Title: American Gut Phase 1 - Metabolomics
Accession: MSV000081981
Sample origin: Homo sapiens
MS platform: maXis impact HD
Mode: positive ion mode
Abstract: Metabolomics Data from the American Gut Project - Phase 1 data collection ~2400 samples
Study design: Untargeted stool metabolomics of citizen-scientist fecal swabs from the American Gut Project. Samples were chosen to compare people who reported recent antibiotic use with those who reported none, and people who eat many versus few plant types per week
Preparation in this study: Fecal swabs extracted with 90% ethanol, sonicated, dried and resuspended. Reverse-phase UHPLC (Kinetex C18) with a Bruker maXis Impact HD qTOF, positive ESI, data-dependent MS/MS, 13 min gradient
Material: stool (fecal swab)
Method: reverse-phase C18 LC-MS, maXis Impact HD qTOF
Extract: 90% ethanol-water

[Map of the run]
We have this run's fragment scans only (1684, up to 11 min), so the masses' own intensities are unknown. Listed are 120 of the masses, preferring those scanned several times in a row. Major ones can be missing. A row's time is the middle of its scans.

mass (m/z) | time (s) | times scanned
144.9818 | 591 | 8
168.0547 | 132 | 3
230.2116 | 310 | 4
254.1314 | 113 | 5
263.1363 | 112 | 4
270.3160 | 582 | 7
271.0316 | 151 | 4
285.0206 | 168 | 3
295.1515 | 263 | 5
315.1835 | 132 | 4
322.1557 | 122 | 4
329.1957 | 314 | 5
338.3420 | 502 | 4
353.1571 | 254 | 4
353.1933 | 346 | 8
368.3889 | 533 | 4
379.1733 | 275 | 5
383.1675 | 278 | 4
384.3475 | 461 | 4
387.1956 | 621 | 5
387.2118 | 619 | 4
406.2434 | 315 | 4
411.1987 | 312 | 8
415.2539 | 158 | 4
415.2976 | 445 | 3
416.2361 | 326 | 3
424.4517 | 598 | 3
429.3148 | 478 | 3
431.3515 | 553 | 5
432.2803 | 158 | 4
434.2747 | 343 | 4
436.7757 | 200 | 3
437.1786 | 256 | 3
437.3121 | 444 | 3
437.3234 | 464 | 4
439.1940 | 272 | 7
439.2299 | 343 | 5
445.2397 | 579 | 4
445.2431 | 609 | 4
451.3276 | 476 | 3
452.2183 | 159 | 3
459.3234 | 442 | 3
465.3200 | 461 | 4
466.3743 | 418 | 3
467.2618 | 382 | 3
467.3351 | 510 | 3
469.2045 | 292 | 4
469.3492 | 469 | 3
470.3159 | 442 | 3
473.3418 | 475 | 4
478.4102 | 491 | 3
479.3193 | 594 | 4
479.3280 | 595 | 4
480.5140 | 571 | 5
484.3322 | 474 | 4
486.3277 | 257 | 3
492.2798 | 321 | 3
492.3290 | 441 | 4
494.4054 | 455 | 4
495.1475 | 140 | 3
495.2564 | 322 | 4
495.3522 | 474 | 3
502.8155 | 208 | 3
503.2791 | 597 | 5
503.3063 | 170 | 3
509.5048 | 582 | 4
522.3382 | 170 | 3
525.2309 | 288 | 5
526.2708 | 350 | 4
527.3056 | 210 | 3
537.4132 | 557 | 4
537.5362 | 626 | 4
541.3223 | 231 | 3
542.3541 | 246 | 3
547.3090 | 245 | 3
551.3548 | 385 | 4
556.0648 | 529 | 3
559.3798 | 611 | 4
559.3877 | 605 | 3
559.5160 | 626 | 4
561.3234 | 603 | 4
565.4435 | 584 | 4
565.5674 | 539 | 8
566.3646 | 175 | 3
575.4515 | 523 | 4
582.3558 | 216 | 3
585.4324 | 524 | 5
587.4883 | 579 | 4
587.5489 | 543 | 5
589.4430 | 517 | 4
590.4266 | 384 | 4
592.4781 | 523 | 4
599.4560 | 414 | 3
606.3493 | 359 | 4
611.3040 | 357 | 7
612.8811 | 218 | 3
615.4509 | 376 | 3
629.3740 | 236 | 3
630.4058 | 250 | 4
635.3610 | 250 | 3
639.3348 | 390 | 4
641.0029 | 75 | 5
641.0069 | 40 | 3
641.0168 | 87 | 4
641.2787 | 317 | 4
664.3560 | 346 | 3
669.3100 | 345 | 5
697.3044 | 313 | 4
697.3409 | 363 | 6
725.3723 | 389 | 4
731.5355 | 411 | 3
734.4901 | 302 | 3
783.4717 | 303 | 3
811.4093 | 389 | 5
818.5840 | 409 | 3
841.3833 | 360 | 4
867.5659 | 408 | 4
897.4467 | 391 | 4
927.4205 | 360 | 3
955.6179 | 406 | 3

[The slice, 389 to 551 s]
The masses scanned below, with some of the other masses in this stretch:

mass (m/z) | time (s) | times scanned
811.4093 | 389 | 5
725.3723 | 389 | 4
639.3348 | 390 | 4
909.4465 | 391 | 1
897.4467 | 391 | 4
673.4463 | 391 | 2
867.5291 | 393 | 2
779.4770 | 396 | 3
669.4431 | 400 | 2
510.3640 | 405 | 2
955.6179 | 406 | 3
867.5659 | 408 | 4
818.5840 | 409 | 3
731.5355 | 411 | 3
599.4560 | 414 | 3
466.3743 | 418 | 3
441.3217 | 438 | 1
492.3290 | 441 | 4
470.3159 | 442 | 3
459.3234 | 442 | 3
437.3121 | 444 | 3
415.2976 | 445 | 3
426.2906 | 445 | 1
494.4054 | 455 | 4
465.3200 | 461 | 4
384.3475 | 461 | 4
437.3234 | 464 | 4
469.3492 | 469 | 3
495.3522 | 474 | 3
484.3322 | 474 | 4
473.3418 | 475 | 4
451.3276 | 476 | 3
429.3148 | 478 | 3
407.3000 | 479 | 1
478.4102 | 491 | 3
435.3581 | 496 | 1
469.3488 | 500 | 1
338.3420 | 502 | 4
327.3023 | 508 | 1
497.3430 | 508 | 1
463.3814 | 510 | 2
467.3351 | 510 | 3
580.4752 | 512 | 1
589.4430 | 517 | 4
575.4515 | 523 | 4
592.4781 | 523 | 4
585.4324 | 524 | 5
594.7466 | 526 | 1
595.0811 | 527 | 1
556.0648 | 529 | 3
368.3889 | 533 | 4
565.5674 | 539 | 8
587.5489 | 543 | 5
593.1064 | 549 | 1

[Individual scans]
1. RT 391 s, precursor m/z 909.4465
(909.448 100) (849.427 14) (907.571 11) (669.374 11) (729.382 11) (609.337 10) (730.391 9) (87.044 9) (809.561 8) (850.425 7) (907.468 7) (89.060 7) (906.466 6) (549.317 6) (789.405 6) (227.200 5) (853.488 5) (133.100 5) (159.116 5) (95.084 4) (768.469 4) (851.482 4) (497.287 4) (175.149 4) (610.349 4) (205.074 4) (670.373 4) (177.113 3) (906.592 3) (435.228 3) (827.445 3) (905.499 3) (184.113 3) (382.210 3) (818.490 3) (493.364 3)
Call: Best ion formula, uncertain: C44H70NaO18+.
Peaks: m/z 909.448 precursor | m/z 850.425 C42H67NaO16+• | m/z 827.445 C42H67O16+ | m/z 729.382 C38H58NaO12+ | m/z 609.337 C34H50NaO8+ | m/z 549.317 C32H46NaO6+ | m/z 382.210 C22H31NaO4+• | m/z 227.200 C14H27O2+ | m/z 175.149 C13H19+ | m/z 159.116 C12H15+ | m/z 89.060 C4H9O2+ | m/z 87.044 C4H7O2+

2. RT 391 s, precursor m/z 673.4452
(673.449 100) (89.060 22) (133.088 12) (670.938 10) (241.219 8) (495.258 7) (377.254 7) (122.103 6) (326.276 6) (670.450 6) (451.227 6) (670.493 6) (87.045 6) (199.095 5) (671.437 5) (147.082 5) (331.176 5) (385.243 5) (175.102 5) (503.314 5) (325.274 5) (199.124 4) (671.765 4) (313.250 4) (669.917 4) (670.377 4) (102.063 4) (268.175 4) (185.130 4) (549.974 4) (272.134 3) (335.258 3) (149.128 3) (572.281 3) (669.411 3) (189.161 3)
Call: Best ion formula, uncertain: C34H66NaO11+. This spectrum alone may not be enough to confirm it.

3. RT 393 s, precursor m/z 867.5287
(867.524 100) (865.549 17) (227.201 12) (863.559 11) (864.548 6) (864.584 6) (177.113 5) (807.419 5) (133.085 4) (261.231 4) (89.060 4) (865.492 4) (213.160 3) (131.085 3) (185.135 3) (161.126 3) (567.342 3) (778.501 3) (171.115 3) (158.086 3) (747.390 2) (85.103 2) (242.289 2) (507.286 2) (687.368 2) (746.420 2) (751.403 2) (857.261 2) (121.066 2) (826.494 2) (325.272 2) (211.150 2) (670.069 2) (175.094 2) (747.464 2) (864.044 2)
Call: Fragments with one fitting formula: 131.085 C10H11+, 89.060 C4H9O2+. No formula scored well. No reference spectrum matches.

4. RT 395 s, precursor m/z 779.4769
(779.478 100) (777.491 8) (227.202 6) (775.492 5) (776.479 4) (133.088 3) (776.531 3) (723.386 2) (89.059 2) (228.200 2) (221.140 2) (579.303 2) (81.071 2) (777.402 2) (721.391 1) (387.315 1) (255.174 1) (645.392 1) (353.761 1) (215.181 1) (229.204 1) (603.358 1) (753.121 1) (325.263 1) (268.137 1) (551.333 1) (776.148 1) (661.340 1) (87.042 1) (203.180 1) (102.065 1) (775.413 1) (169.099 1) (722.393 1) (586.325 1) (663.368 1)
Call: Fragments with one fitting formula: 102.065 C3H8N3O+, 89.059 C4H9O2+. No formula scored well. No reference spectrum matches.

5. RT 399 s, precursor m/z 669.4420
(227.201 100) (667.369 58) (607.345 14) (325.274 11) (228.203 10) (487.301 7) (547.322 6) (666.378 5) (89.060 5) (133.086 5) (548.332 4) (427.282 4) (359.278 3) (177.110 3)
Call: Ion C33H65O13+, likely [M+H]+ of C33H64O13; structure open.
Peaks: m/z 325.274 C20H37O3+ | m/z 227.201 C14H27O2+ | m/z 89.060 C4H9O2+
Structure candidates for C33H64O13 [M+H]+, most likely first: CCCCCCCCCCCC(=O)OCCOCCOCCOCCOCCOCCOCCOCCOCCOCCC(=O)O 0.34 | CCCCCCCCCCCC(=O)OCCOCCOCCOCCOCCOCCOCCOCCOCCOCC(=O)OC 0.23 | none of these 0.43

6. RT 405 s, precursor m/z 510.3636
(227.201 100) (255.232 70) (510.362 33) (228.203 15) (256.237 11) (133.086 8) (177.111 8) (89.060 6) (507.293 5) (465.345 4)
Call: Best ion formula, uncertain: C25H52NO9+.
Peaks: m/z 510.362 precursor | m/z 255.232 C16H31O2+ | m/z 227.201 C14H27O2+ | m/z 89.060 C4H9O2+
Structure candidates for C25H48O9 [M+NH4]+, most likely first: CCCCCCCCCCCC(=O)OCCOCCOCCOCCOCCOCC(=O)OC 0.42 | CCCCCCCCCCCC(=O)OCCOCCOCCOCCOCCOCCC(=O)O 0.12 | none of these 0.46

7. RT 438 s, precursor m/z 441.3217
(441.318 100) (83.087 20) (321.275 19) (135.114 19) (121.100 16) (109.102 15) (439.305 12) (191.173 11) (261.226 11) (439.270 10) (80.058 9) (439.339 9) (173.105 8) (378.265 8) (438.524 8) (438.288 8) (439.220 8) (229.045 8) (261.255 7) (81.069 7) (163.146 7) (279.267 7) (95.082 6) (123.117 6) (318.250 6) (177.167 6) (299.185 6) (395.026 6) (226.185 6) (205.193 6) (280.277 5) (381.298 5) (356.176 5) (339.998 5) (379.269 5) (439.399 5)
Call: Best ion formula, uncertain: C25H45O6+.

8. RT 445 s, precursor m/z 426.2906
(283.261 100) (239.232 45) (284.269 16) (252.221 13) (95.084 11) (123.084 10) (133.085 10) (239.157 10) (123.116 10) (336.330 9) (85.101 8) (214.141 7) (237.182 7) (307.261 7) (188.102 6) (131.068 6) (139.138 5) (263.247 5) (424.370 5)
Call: Fragments with one fitting formula: 123.116 C9H15+, 85.101 C6H13+. No formula scored well. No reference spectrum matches.

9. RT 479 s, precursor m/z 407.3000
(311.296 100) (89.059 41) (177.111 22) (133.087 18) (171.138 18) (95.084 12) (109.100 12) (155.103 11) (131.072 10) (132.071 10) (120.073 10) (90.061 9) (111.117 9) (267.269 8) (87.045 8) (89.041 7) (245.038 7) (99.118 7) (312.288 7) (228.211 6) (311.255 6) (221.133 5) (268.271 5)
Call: Best ion formula, uncertain: C21H43O7+.
Peaks: m/z 311.296 C20H39O2+ | m/z 267.269 C18H35O+ | m/z 171.138 C10H19O2+ | m/z 111.117 C8H15+ | m/z 109.100 C8H13+ | m/z 89.059 C4H9O2+ | m/z 87.045 C4H7O2+

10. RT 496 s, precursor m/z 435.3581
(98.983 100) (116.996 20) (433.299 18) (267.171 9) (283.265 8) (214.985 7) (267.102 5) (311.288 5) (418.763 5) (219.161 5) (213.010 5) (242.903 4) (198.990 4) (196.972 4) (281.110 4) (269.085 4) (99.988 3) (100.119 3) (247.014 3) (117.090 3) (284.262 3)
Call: Tentatively Tris(2-ethylhexyl)phosphate, CCCCC(CC)COP(=O)(OCC(CC)CCCC)OCC(CC)CCCC (C24H51O4P, [M+H]+). This scan alone may not settle the call.
Peaks: m/z 267.171 C12H28O4P+ | m/z 98.983 H4O4P+
Structure candidates for C24H51O4P [M+H]+, most likely first: Tris(2-ethylhexyl)phosphate, CCCCC(CC)COP(=O)(OCC(CC)CCCC)OCC(CC)CCCC 0.54 | none of these 0.46

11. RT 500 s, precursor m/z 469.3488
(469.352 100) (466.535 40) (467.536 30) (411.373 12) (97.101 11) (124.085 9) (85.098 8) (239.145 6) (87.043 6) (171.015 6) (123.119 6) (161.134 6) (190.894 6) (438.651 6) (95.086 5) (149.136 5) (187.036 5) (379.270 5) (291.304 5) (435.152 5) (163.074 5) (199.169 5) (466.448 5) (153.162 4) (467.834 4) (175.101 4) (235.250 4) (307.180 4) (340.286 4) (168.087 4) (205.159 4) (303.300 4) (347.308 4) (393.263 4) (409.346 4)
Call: Fragments with one fitting formula: 153.162 C11H21+, 97.101 C7H13+, 95.086 C7H11+, 87.043 C4H7O2+. No formula scored well. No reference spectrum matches.

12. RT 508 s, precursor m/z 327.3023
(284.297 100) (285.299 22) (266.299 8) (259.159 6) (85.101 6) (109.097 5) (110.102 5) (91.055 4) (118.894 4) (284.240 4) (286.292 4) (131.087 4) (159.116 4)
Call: Losses from the precursor: HNCO to 284.297. Fragments with one fitting formula: 85.101 C6H13+. No formula scored well. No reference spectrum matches.

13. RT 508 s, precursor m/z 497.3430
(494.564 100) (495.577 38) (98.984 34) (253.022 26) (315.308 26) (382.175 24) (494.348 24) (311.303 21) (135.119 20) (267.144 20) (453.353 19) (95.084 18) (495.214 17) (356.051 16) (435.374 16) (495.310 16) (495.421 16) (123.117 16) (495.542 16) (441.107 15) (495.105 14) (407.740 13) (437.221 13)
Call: Losses from the precursor: CO2 to 453.353. Fragments with one fitting formula: 123.117 C9H15+. No formula scored well. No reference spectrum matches.

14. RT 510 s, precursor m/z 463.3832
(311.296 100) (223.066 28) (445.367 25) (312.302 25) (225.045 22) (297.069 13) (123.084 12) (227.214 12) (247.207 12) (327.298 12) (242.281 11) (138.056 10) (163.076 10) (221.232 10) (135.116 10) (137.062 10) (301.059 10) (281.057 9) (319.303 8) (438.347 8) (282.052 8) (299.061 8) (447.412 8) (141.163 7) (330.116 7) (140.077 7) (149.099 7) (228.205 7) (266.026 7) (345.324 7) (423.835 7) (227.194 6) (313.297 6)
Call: Fragments with one fitting formula: 141.163 C10H21+, 138.056 C7H8NO2+, 135.116 C10H15+. No formula scored well. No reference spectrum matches.

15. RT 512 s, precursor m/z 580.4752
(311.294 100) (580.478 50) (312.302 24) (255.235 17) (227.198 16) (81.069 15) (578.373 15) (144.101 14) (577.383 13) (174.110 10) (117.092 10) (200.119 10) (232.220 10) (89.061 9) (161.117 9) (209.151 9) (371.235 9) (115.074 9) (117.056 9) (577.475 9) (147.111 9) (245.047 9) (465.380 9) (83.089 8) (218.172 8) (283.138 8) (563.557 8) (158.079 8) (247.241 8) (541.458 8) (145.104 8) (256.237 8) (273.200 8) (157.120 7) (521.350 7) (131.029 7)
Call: Tentatively CCCCCCCCCCCCCCCCCC(=O)OCCOCCOCCOCCOCCOCCOC or a related isomer (C31H62O8, [M+NH4]+). Likely class: Fatty Acyls. This scan alone may not settle the call.
Peaks: m/z 580.478 precursor | m/z 465.380 C25H53O7+ | m/z 311.294 C20H39O2+ | m/z 283.138 C11H23O8+ | m/z 247.241 C18H31+ | m/z 161.117 C8H17O3+ | m/z 117.092 C6H13O2+ | m/z 115.074 C6H11O2+ | m/z 81.069 C6H9+

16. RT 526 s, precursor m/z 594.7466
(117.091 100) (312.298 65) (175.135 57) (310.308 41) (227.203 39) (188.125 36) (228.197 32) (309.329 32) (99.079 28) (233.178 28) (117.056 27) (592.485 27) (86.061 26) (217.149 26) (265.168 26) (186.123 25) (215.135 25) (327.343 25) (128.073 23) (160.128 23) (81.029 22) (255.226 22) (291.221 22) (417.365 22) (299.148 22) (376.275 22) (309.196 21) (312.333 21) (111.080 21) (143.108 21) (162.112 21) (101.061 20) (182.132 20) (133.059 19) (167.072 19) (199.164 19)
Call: Fragments with one fitting formula: 117.091 C6H13O2+, 111.080 C7H11O+, 86.061 C4H8NO+. No formula scored well. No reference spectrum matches.

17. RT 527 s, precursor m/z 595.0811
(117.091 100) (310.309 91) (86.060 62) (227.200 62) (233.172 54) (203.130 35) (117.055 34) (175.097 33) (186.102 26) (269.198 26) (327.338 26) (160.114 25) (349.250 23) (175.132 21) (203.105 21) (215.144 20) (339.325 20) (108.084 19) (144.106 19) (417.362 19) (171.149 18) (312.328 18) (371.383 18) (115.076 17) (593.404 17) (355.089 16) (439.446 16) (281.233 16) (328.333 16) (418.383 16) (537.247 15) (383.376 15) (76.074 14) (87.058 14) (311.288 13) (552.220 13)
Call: Fragments with one fitting formula: 171.149 C9H19N2O+, 117.091 C6H13O2+, 117.055 C5H9O3+, 115.076 C6H11O2+, 86.060 C4H8NO+. No formula scored well. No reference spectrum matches.

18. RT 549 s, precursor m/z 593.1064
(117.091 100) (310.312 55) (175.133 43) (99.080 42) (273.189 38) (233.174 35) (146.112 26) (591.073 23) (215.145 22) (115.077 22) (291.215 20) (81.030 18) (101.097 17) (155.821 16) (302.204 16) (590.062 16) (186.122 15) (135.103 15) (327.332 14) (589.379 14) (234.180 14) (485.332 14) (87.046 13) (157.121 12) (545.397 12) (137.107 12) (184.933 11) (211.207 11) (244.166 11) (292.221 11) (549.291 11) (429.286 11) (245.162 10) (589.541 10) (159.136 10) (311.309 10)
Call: Fragments with one fitting formula: 137.107 C8H13N2+, 101.097 C6H13O+. No formula scored well. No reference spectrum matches.

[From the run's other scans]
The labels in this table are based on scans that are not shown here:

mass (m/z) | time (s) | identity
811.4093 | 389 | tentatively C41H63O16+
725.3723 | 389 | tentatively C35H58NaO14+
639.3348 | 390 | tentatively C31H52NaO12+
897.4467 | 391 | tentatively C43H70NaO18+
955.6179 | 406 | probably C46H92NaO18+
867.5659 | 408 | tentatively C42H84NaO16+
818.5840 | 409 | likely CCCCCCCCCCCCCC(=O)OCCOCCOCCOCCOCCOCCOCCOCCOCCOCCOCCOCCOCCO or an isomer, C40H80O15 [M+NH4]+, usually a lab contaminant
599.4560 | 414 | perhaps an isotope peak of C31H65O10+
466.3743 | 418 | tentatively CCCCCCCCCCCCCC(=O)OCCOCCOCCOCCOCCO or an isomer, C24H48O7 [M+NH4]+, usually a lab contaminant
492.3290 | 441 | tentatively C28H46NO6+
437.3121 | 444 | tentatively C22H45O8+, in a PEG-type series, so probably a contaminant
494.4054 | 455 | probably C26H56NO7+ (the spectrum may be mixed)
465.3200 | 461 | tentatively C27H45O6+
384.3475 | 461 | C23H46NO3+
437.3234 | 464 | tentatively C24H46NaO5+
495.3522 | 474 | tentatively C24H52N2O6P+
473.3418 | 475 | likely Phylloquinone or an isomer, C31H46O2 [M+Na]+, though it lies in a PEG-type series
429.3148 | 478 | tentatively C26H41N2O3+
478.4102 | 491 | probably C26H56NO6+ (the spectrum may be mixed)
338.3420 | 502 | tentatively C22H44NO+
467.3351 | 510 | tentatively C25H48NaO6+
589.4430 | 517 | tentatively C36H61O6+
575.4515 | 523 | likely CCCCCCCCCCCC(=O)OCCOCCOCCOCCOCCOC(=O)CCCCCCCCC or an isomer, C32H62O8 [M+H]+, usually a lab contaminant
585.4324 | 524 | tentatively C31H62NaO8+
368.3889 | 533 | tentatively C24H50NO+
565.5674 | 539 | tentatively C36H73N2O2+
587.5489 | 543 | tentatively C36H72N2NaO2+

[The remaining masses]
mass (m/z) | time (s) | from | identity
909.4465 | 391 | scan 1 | tentatively C44H70NaO18+
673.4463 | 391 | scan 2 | tentatively C34H66NaO11+
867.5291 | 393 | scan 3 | unknown
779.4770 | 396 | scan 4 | unknown
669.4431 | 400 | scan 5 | probably C33H64O13 [M+H]+
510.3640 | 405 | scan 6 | tentatively C25H52NO9+
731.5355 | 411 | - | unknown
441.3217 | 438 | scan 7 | tentatively C25H45O6+
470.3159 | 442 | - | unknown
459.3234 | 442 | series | probably an ethoxylated polymer, one of a series 44.026 Da apart in neutral mass
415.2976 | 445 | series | probably an ethoxylated polymer, one of a series 44.026 Da apart in neutral mass
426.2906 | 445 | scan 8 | unknown
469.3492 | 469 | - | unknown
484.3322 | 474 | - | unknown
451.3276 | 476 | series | probably an ethoxylated polymer, one of a series 44.026 Da apart in neutral mass
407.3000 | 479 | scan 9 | tentatively C21H43O7+, in a PEG-type series, so probably a contaminant
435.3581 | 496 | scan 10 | tentatively Tris(2-ethylhexyl)phosphate, C24H51O4P [M+H]+, usually a lab contaminant
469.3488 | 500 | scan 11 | unknown
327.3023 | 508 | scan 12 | unknown
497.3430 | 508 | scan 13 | unknown
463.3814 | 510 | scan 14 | unknown
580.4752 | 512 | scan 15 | tentatively CCCCCCCCCCCCCCCCCC(=O)OCCOCCOCCOCCOCCOCCOC or an isomer, C31H62O8 [M+NH4]+, usually a lab contaminant
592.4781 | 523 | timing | probably [M+NH4]+ of the molecule that gives 575.4515 (C32H62O8), usually a lab contaminant
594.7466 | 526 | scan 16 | unknown
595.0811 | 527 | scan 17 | unknown
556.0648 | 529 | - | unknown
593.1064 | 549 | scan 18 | unknown

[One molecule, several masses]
- At 523 s, 2 masses probably come from one molecule, likely CCCCCCCCCCCC(=O)OCCOCCOCCOCCOCCOC(=O)CCCCCCCCC or an isomer (C32H62O8), usually a lab contaminant: 575.4515 [M+H]+ and 592.4781 [M+NH4]+.